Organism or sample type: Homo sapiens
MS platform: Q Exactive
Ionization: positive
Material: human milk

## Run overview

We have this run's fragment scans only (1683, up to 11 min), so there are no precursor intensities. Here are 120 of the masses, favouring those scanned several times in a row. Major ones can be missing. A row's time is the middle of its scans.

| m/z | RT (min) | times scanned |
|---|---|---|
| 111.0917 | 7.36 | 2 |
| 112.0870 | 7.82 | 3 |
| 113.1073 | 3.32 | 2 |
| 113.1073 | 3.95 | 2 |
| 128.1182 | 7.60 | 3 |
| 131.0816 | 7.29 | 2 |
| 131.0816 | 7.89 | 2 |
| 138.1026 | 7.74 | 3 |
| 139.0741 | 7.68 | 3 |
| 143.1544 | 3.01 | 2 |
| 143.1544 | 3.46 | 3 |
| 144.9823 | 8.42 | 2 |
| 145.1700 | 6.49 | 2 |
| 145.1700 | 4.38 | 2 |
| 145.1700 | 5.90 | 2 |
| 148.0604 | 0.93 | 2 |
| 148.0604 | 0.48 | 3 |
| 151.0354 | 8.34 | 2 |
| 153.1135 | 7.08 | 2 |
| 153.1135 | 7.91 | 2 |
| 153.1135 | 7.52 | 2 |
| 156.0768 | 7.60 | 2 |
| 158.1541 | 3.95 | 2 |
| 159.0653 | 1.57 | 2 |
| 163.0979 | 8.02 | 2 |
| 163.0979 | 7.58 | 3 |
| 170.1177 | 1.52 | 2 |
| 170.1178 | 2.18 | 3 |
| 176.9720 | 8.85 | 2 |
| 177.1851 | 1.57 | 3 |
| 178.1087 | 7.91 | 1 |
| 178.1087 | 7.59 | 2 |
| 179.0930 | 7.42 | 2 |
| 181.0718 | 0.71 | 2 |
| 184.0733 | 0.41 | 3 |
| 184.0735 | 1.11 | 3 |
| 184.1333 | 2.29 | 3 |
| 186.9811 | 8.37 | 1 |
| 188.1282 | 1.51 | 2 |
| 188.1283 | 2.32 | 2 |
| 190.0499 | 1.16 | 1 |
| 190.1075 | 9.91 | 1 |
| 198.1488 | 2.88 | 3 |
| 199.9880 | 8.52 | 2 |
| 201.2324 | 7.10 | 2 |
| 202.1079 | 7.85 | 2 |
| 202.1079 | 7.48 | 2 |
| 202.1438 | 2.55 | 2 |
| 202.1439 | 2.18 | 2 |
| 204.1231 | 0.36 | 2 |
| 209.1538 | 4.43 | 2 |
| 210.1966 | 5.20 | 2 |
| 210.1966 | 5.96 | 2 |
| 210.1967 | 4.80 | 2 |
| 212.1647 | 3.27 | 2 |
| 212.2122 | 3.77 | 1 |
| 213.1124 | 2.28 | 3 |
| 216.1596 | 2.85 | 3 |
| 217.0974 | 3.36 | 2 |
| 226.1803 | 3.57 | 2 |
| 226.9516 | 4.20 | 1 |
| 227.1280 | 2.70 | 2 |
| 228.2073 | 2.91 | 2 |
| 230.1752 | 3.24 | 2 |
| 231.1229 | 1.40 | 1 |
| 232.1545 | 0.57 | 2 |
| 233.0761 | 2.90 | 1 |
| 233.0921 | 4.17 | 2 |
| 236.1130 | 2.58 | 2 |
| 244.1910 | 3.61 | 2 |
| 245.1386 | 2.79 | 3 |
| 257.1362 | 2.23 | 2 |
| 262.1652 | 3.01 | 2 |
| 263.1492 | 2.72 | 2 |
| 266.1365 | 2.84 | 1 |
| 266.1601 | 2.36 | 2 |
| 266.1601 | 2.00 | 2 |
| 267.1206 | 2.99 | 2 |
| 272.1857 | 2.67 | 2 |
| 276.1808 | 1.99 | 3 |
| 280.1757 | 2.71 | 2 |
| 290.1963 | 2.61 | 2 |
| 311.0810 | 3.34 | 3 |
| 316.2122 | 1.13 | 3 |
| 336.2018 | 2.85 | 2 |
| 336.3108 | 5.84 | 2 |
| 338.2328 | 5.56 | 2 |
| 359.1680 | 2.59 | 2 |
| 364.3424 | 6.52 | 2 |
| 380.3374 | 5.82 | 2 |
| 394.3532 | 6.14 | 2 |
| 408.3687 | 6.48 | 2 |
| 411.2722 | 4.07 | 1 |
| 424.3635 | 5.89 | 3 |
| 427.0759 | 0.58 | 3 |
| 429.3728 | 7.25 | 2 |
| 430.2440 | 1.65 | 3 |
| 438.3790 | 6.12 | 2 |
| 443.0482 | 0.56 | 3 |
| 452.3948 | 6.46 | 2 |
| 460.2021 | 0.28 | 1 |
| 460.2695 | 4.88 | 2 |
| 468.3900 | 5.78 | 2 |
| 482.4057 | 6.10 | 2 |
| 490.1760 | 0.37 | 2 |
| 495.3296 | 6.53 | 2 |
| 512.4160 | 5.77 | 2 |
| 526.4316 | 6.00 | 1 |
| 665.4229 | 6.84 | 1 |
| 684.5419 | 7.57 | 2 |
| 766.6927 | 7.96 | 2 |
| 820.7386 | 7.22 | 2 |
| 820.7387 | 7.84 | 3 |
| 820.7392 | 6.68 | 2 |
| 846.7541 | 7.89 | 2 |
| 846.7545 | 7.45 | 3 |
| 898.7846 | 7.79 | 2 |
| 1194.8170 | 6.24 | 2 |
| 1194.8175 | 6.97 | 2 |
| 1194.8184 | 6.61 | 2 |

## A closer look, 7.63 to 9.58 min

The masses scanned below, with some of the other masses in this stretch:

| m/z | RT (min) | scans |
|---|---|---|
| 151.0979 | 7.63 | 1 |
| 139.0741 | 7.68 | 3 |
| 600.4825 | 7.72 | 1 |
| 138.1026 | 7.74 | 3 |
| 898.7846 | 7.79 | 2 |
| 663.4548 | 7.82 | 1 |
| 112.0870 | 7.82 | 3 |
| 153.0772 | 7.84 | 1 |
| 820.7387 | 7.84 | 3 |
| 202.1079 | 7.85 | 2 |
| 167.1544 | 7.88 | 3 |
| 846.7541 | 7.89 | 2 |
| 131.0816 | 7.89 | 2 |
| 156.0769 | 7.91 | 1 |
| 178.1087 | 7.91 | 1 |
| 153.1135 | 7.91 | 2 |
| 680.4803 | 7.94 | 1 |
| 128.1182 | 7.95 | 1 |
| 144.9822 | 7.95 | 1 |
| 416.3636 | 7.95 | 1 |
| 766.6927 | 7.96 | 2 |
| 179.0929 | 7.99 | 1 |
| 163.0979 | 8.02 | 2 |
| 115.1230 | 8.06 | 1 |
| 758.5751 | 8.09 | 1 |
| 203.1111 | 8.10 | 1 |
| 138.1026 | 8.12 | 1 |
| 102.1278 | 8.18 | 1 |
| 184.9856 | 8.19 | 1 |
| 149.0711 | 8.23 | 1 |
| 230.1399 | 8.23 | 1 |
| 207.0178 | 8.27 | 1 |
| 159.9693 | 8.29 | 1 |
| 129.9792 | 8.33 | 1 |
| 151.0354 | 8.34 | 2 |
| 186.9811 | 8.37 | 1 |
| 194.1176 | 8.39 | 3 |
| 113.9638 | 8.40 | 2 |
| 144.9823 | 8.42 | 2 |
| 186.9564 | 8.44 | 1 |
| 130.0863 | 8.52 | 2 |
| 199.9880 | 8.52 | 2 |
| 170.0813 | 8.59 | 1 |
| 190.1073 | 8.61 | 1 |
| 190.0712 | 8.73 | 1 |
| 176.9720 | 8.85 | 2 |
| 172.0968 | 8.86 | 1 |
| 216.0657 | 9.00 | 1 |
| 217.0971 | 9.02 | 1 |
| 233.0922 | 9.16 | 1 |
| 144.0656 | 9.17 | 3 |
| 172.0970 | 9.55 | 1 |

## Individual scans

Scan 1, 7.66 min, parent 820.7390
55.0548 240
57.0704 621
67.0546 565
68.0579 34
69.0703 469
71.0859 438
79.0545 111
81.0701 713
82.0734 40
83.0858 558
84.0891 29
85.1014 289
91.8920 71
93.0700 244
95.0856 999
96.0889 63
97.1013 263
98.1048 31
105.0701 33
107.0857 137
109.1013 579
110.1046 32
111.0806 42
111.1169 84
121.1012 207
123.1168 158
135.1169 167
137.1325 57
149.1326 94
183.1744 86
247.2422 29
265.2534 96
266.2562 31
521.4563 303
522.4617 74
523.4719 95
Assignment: C51H98NO6+; most likely C51H94O6 as [M+NH4]+. No structure assigned.
Peak formulas, by exact mass: 55.0548: C4H7+ | 57.0704: C4H9+ | 67.0546: C5H7+ | 69.0703: C5H9+ | 71.0859: C5H11+ | 79.0545: C6H7+ | 81.0701: C6H9+ | 83.0858: C6H11+ | 85.1014: C6H13+ | 93.0700: C7H9+ | 95.0856: C7H11+ | 97.1013: C7H13+ | 107.0857: C8H11+ | 109.1013: C8H13+ | 111.0806: C7H11O+ | 111.1169: C8H15+ | 121.1012: C9H13+ | 123.1168: C9H15+ | 135.1169: C10H15+ | 137.1325: C10H17+ | 149.1326: C11H17+ | 183.1744: C12H23O+ | 265.2534: C18H33O+ | 521.4563: C33H61O4+ | 523.4719: C33H63O4+

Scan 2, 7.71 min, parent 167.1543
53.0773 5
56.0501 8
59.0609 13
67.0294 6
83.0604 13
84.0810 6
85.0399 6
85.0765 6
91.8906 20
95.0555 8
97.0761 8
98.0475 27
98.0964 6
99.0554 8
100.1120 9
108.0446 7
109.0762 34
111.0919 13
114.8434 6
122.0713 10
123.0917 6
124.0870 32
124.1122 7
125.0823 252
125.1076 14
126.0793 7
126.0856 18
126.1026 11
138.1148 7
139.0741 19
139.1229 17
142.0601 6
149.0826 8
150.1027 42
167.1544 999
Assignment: Ion formula probably C10H19N2+. Another ion of the same compound would help confirm this.

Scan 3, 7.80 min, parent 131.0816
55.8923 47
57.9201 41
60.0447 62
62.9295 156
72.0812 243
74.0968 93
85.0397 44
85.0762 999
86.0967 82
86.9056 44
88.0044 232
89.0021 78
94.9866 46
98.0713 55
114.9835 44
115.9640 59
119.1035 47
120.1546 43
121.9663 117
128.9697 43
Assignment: C5H11N2O2+; most likely C5H10N2O2 as [M+H]+. No structure assigned. Likely class: Carboxylic acids and derivatives. A better scan would help confirm this.
Ranked candidates for C5H10N2O2 [M+H]+: O=C(O)C1CCCNN1, p=13% | 5-methylpyrazolidine-3-carboxylic acid, CC1CC(C(=O)O)NN1, p=11% | piperazine-2-carboxylic acid, O=C(O)C1CNCCN1, p=7% | 1-amino-l-proline, NN1CCCC1C(=O)O, p=5% | other, p=64%
Peak formulas, by exact mass: 60.0447: C2H6NO+ (C3H5NO lost) | 72.0812: C4H10N+ (CHNO2 lost) | 85.0397: C3H5N2O+ (C2H6O lost) | 85.0762: C4H9N2+ (CH2O2 lost)

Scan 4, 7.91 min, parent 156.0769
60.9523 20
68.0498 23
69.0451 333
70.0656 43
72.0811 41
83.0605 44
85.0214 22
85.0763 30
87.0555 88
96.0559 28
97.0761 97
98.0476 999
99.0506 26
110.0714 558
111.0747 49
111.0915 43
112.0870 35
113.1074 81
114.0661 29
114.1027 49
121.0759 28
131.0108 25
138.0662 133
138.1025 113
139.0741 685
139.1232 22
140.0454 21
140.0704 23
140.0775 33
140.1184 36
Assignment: Likely histidine, NC(Cc1c[nH]cn1)C(=O)O (C6H9N3O2, [M+H]+).
Ranked candidates for C6H9N3O2 [M+H]+: histidine, NC(Cc1c[nH]cn1)C(=O)O, p=76% | other, p=24%
Peak formulas, by exact mass: 69.0451: C3H5N2+ (C3H5NO2 lost) | 70.0656: C4H8N+ (C2H2N2O2 lost) | 72.0811: C4H10N+ (C2N2O2 lost) | 83.0605: C4H7N2+ (*Cc1c[nH]cn1) | 87.0555: C3H7N2O+ (C3H3NO lost) | 97.0761: C5H9N2+ (CHNO2 lost) | 110.0714: C5H8N3+ histidine immonium | 138.0662: C6H8N3O+ (H2O lost) | 139.0741: C6H9N3O+•

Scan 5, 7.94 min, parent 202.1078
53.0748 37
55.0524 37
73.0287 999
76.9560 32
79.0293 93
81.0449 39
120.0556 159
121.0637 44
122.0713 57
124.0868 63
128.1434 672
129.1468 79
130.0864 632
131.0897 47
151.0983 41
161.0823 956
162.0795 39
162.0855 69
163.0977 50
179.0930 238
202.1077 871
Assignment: The ion is C9H16NO4+. A better scan would help confirm this.

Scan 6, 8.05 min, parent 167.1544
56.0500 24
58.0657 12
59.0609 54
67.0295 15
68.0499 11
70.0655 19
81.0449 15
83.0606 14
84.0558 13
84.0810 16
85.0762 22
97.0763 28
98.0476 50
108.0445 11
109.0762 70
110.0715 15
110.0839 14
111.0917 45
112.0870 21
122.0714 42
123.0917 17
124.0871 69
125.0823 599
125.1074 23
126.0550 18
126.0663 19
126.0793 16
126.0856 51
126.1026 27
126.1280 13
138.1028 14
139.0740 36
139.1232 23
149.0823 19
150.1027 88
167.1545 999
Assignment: Ion formula probably C10H19N2+. Another ion of the same compound would help confirm this.

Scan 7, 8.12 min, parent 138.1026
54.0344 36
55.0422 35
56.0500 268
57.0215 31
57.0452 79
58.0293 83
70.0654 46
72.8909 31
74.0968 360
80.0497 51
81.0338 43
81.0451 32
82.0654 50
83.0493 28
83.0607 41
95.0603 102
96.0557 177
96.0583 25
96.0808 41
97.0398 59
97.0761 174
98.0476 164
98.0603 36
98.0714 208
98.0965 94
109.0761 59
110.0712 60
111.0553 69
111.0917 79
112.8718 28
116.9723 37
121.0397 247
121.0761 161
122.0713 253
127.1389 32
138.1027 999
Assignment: The ion is C7H12N3+. A better scan would help confirm this.
Peak formulas, by exact mass: 54.0344: C3H4N+ (C4H8N2 lost) | 56.0500: C3H6N+ (C4H6N2 lost) | 57.0452: C2H5N2+ (C5H7N lost) | 70.0654: C4H8N+ (C3H4N2 lost) | 80.0497: C5H6N+ (C2H6N2 lost) | 81.0451: C4H5N2+ (C3H7N lost) | 82.0654: C5H8N+ (C2H4N2 lost) | 83.0607: C4H7N2+ (C3H5N lost) | 95.0603: C5H7N2+ (C2H5N lost) | 96.0557: C4H6N3+ (C3H6 lost) | 96.0808: C6H10N+ (CH2N2 lost) | 97.0761: C5H9N2+ (C2H3N lost) | 98.0714: C4H8N3+ (C3H4 lost) | 98.0965: C6H12N+ (CN2 lost) | 109.0761: C6H9N2+ (CH3N lost) | 110.0712: C5H8N3+ (C2H4 lost) | 111.0917: C6H11N2+ (HCN lost) | 121.0761: C7H9N2+ (NH3 lost) | 122.0713: C6H8N3+ (CH4 lost) | 138.1027: precursor

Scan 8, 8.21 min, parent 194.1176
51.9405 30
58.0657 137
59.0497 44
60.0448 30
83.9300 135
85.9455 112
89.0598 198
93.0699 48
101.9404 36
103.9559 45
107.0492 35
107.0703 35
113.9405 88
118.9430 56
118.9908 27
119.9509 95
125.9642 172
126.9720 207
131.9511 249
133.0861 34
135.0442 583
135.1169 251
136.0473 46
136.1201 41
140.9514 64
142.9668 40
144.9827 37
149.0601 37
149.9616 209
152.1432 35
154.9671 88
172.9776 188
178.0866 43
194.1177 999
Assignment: Ion formula probably C11H16NO2+. A better scan would help confirm this.

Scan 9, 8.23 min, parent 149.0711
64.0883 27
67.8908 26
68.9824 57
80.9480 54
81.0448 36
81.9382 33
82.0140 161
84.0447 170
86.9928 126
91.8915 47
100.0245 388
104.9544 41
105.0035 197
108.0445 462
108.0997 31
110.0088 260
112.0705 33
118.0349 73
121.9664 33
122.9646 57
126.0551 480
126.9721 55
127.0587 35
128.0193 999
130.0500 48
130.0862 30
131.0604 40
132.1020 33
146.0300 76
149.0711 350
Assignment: Ion formula probably C8H9N2O+. Some main peaks are unassigned, so the spectrum may be mixed.

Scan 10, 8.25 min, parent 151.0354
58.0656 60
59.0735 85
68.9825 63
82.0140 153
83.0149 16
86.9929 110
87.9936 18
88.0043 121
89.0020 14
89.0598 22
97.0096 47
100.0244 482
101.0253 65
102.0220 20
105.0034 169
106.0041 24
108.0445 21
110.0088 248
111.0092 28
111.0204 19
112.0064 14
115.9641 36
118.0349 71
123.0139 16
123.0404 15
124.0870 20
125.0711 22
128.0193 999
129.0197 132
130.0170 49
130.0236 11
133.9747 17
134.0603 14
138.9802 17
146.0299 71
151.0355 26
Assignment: Likely magnesium adduct ion: MgC5H7N2O2+.

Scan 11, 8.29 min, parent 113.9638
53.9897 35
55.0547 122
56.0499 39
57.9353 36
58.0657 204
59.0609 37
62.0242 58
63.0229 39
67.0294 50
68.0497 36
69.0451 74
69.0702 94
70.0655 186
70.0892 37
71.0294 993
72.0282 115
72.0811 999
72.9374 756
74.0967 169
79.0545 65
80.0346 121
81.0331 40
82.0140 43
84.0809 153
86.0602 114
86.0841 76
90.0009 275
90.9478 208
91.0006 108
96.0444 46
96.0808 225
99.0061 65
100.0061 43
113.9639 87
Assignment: No formula scored well. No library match.

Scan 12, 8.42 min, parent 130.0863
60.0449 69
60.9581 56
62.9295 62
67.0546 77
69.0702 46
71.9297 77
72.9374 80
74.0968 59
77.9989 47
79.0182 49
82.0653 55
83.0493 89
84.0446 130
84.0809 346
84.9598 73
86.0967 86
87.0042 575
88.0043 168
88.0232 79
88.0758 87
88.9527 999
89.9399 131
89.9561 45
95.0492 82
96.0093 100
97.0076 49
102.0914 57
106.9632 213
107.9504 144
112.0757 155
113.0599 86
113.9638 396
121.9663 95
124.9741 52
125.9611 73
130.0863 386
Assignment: The ion is C6H12NO2+. A better scan would help confirm this. Some main peaks are unassigned, so the spectrum may be mixed.

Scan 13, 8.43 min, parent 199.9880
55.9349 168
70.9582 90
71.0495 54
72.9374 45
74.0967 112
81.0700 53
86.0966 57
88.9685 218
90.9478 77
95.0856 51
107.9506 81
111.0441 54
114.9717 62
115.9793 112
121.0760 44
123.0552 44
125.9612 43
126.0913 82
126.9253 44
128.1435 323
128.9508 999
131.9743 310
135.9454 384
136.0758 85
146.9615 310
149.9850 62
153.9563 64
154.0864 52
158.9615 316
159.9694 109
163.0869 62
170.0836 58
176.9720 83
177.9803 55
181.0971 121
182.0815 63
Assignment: Likely inorganic or metal-containing ion.

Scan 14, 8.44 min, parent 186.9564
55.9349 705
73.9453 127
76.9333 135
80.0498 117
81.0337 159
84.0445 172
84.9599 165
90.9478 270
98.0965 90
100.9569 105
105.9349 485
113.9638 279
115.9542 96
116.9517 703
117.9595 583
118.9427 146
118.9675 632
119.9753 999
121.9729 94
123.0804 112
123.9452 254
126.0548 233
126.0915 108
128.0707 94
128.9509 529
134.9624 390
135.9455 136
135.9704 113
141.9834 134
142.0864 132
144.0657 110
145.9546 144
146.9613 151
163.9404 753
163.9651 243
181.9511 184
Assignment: Likely inorganic or metal-containing ion.

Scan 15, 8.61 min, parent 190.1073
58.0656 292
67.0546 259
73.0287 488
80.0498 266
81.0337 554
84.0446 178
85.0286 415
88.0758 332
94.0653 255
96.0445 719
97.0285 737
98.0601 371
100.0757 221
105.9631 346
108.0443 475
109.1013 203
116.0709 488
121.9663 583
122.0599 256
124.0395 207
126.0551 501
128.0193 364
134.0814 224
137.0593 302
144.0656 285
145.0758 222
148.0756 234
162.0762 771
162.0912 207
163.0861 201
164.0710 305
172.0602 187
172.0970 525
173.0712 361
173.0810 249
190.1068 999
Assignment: Ion formula probably C8H16NO4+.
Peak formulas, by exact mass: 58.0656: C3H8N+ | 67.0546: C5H7+ | 73.0287: C3H5O2+ | 80.0498: C5H6N+ | 81.0337: C5H5O+ | 84.0446: C4H6NO+ | 85.0286: C4H5O2+ | 88.0758: C4H10NO+ | 94.0653: C6H8N+ | 96.0445: C5H6NO+ | 97.0285: C5H5O2+ | 98.0601: C5H8NO+ (C3H8O3 lost) | 100.0757: C5H10NO+ (C3H6O3 lost) | 108.0443: C6H6NO+ | 116.0709: C5H10NO2+ (C3H6O2 lost) | 122.0599: C7H8NO+ | 124.0395: C6H6NO2+ | 126.0551: C6H8NO2+ | 134.0814: C5H12NO3+ (C3H4O lost) | 137.0593: C8H9O2+ (2 H2O + NH3 lost) | 144.0656: C6H10NO3+ (C2H6O lost) | 162.0762: C6H12NO4+ (C2H4 lost) | 172.0970: C8H14NO3+ (H2O lost) | 173.0810: C8H13O4+ (NH3 lost) | 190.1068: precursor

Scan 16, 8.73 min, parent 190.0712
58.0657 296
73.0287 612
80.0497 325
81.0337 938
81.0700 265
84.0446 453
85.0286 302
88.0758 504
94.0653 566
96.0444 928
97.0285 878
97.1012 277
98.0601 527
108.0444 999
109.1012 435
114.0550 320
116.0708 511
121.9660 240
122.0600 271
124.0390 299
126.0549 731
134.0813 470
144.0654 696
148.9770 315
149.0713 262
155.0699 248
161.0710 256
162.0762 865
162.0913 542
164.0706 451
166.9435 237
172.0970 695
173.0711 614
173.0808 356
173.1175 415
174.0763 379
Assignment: The ion is C7H12NO5+.
Peak formulas, by exact mass: 58.0657: C3H8N+ | 73.0287: C3H5O2+ | 80.0497: C5H6N+ | 81.0337: C5H5O+ | 81.0700: C6H9+ | 84.0446: C4H6NO+ | 85.0286: C4H5O2+ | 88.0758: C4H10NO+ | 94.0653: C6H8N+ (CH4O5 lost) | 96.0444: C5H6NO+ (C2H6O4 lost) | 97.0285: C5H5O2+ (C2H7NO3 lost) | 98.0601: C5H8NO+ (C2H4O4 lost) | 108.0444: C6H6NO+ | 114.0550: C5H8NO2+ (C2H4O3 lost) | 116.0708: C5H10NO2+ (C2H2O3 lost) | 124.0390: C6H6NO2+ | 126.0549: C6H8NO2+ (CH2O2 + H2O lost) | 134.0813: C5H12NO3+ (C2O2 lost) | 144.0654: C6H10NO3+ (CH2O2 lost) | 162.0762: C6H12NO4+ (CO lost)

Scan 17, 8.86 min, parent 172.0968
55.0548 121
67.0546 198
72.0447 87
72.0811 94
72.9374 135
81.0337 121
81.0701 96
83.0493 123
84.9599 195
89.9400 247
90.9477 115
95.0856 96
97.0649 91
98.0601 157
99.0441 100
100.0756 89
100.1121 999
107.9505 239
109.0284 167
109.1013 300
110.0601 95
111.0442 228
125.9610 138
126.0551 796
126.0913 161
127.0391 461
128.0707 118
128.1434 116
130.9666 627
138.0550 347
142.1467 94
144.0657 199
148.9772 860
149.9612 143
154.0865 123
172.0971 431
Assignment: The ion is C8H14NO3+.
Peak formulas, by exact mass: 55.0548: C4H7+ | 67.0546: C5H7+ | 72.0447: C3H6NO+ | 72.0811: C4H10N+ | 81.0337: C5H5O+ (C3H9NO2 lost) | 81.0701: C6H9+ (C2H5NO3 lost) | 83.0493: C5H7O+ (C3H7NO2 lost) | 95.0856: C7H11+ (CH3NO3 lost) | 97.0649: C6H9O+ (C2H5NO2 lost) | 98.0601: C5H8NO+ (C3H6O2 lost) | 99.0441: C5H7O2+ (C3H7NO lost) | 100.0756: C5H10NO+ (C3H4O2 lost) | 100.1121: C6H14N+ (C2O3 lost) | 109.0284: C6H5O2+ | 110.0601: C6H8NO+ (C2H6O2 lost) | 111.0442: C6H7O2+ (C2H7NO lost) | 126.0551: C6H8NO2+ (C2H6O lost) | 126.0913: C7H12NO+ (CH2O2 lost) | 127.0391: C6H7O3+ (C2H7N lost) | 128.0707: C6H10NO2+ (C2H4O lost) | 138.0550: C7H8NO2+ | 144.0657: C6H10NO3+ (C2H4 lost) | 154.0865: C8H12NO2+ (H2O lost) | 172.0971: precursor

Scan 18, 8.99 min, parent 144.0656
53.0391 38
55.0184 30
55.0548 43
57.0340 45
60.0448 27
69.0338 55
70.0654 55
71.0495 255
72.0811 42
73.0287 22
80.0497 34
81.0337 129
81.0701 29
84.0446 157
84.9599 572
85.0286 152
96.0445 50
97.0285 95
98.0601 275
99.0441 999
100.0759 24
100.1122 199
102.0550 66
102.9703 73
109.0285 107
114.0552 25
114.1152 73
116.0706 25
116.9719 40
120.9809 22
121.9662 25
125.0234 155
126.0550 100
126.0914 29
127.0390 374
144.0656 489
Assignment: The ion is C6H10NO3+.
Peak formulas, by exact mass: 55.0548: C4H7+ (C2H3NO3 lost) | 57.0340: C3H5O+ (C3H5NO2 lost) | 69.0338: C4H5O+ (C2H5NO2 lost) | 70.0654: C4H8N+ (C2H2O3 lost) | 71.0495: C4H7O+ (C2H3NO2 lost) | 72.0811: C4H10N+ (C2O3 lost) | 81.0337: C5H5O+ (CH5NO2 lost) | 84.0446: C4H6NO+ (C2H4O2 lost) | 85.0286: C4H5O2+ (C2H5NO lost) | 96.0445: C5H6NO+ (CH4O2 lost) | 97.0285: C5H5O2+ (CH5NO lost) | 98.0601: C5H8NO+ (CH2O2 lost) | 99.0441: C5H7O2+ (CH3NO lost) | 102.0550: C4H8NO2+ (C2H2O lost) | 109.0285: C6H5O2+ (H2O + NH3 lost) | 126.0550: C6H8NO2+ (H2O lost) | 127.0390: C6H7O3+ (NH3 lost) | 144.0656: precursor

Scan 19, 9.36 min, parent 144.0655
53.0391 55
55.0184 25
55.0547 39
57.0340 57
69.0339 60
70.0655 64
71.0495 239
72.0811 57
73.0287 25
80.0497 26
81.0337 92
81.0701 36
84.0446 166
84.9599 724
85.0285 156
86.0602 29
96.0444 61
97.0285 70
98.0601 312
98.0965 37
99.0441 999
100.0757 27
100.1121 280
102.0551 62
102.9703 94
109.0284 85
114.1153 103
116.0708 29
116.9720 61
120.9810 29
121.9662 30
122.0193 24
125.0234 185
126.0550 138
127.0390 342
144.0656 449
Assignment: The ion is C6H10NO3+.
Peak formulas, by exact mass: 53.0391: C4H5+ (C2H5NO3 lost) | 57.0340: C3H5O+ (C3H5NO2 lost) | 69.0339: C4H5O+ (C2H5NO2 lost) | 70.0655: C4H8N+ (C2H2O3 lost) | 71.0495: C4H7O+ (C2H3NO2 lost) | 72.0811: C4H10N+ (C2O3 lost) | 81.0337: C5H5O+ (CH5NO2 lost) | 84.0446: C4H6NO+ (C2H4O2 lost) | 85.0285: C4H5O2+ (C2H5NO lost) | 96.0444: C5H6NO+ (CH4O2 lost) | 97.0285: C5H5O2+ (CH5NO lost) | 98.0601: C5H8NO+ (CH2O2 lost) | 99.0441: C5H7O2+ (CH3NO lost) | 102.0551: C4H8NO2+ (C2H2O lost) | 109.0284: C6H5O2+ (H2O + NH3 lost) | 126.0550: C6H8NO2+ (H2O lost) | 127.0390: C6H7O3+ (NH3 lost) | 144.0656: precursor

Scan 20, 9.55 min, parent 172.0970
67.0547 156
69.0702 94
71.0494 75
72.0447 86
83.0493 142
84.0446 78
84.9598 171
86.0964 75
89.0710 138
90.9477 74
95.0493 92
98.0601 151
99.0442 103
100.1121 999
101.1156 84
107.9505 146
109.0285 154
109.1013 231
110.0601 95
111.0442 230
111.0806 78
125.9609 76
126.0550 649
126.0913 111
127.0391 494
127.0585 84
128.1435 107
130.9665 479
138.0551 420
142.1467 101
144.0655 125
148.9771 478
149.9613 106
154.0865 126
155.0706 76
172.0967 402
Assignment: The ion is C8H14NO3+.
Peak formulas, by exact mass: 67.0547: C5H7+ | 69.0702: C5H9+ | 71.0494: C4H7O+ | 72.0447: C3H6NO+ | 83.0493: C5H7O+ (C3H7NO2 lost) | 84.0446: C4H6NO+ (C4H8O2 lost) | 86.0964: C5H12N+ (C3H2O3 lost) | 95.0493: C6H7O+ (C2H7NO2 lost) | 98.0601: C5H8NO+ (C3H6O2 lost) | 99.0442: C5H7O2+ (C3H7NO lost) | 100.1121: C6H14N+ (C2O3 lost) | 109.0285: C6H5O2+ | 110.0601: C6H8NO+ (C2H6O2 lost) | 111.0442: C6H7O2+ (C2H7NO lost) | 111.0806: C7H11O+ (CH3NO2 lost) | 126.0550: C6H8NO2+ (C2H6O lost) | 126.0913: C7H12NO+ (CH2O2 lost) | 127.0391: C6H7O3+ (C2H7N lost) | 138.0551: C7H8NO2+ | 144.0655: C6H10NO3+ (C2H4 lost) | 154.0865: C8H12NO2+ (H2O lost) | 155.0706: C8H11O3+ (NH3 lost) | 172.0967: precursor

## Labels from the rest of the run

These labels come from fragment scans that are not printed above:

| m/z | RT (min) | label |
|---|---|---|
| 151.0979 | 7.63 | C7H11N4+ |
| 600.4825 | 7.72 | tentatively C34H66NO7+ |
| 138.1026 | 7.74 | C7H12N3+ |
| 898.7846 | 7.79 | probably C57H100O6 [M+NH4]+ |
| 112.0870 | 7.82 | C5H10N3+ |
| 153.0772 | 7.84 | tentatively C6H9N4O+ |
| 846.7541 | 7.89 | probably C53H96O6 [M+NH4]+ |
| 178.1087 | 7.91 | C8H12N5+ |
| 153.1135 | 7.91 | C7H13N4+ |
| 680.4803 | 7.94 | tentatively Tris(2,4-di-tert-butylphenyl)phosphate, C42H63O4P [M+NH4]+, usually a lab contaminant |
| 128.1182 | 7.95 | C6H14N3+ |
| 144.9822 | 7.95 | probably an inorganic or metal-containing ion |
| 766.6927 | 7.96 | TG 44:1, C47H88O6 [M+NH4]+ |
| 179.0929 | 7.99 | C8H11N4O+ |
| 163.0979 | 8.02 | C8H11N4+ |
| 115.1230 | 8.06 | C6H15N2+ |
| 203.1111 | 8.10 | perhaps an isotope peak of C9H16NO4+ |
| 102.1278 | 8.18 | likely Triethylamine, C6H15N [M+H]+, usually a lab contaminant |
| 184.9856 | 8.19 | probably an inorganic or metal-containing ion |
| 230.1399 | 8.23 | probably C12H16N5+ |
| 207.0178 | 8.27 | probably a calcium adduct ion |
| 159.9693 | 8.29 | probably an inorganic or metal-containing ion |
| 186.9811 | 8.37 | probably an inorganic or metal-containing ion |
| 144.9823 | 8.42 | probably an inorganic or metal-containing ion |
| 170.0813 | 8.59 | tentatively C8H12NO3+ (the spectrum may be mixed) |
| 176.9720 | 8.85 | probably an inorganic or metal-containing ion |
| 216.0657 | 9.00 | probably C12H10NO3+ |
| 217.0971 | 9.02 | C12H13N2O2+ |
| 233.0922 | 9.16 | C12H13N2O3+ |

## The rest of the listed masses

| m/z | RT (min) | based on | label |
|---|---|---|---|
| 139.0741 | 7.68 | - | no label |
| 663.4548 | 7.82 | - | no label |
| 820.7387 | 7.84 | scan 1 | probably C51H94O6 [M+NH4]+ |
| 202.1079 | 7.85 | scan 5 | probably C9H16NO4+ |
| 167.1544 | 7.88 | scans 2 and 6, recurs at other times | tentatively C10H19N2+ (perhaps background, or a peak's tail) |
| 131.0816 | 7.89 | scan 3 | probably C5H10N2O2 [M+H]+ |
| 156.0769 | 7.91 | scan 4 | likely histidine, C6H9N3O2 [M+H]+ |
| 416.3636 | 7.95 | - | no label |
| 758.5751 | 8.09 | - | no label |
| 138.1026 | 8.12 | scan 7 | probably C7H12N3+ |
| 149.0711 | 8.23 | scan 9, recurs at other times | tentatively C8H9N2O+ (the spectrum may be mixed) (perhaps background, or a peak's tail) |
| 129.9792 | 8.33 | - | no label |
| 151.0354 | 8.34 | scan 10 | probably a magnesium adduct ion |
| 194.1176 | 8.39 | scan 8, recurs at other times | tentatively C11H16NO2+ (perhaps background, or a peak's tail) |
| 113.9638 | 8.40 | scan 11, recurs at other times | no label (perhaps background, or a peak's tail) |
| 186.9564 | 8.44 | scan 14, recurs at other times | probably an inorganic or metal-containing ion (perhaps background, or a peak's tail) |
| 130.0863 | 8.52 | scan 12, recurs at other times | probably C6H12NO2+ (the spectrum may be mixed) (perhaps background, or a peak's tail) |
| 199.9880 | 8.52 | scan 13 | probably an inorganic or metal-containing ion |
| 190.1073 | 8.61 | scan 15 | tentatively C8H16NO4+ |
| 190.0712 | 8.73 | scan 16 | C7H12NO5+ |
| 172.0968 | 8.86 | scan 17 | C8H14NO3+ |
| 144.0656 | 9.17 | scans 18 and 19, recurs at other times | C6H10NO3+ (perhaps background, or a peak's tail) |
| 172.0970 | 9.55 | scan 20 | C8H14NO3+ |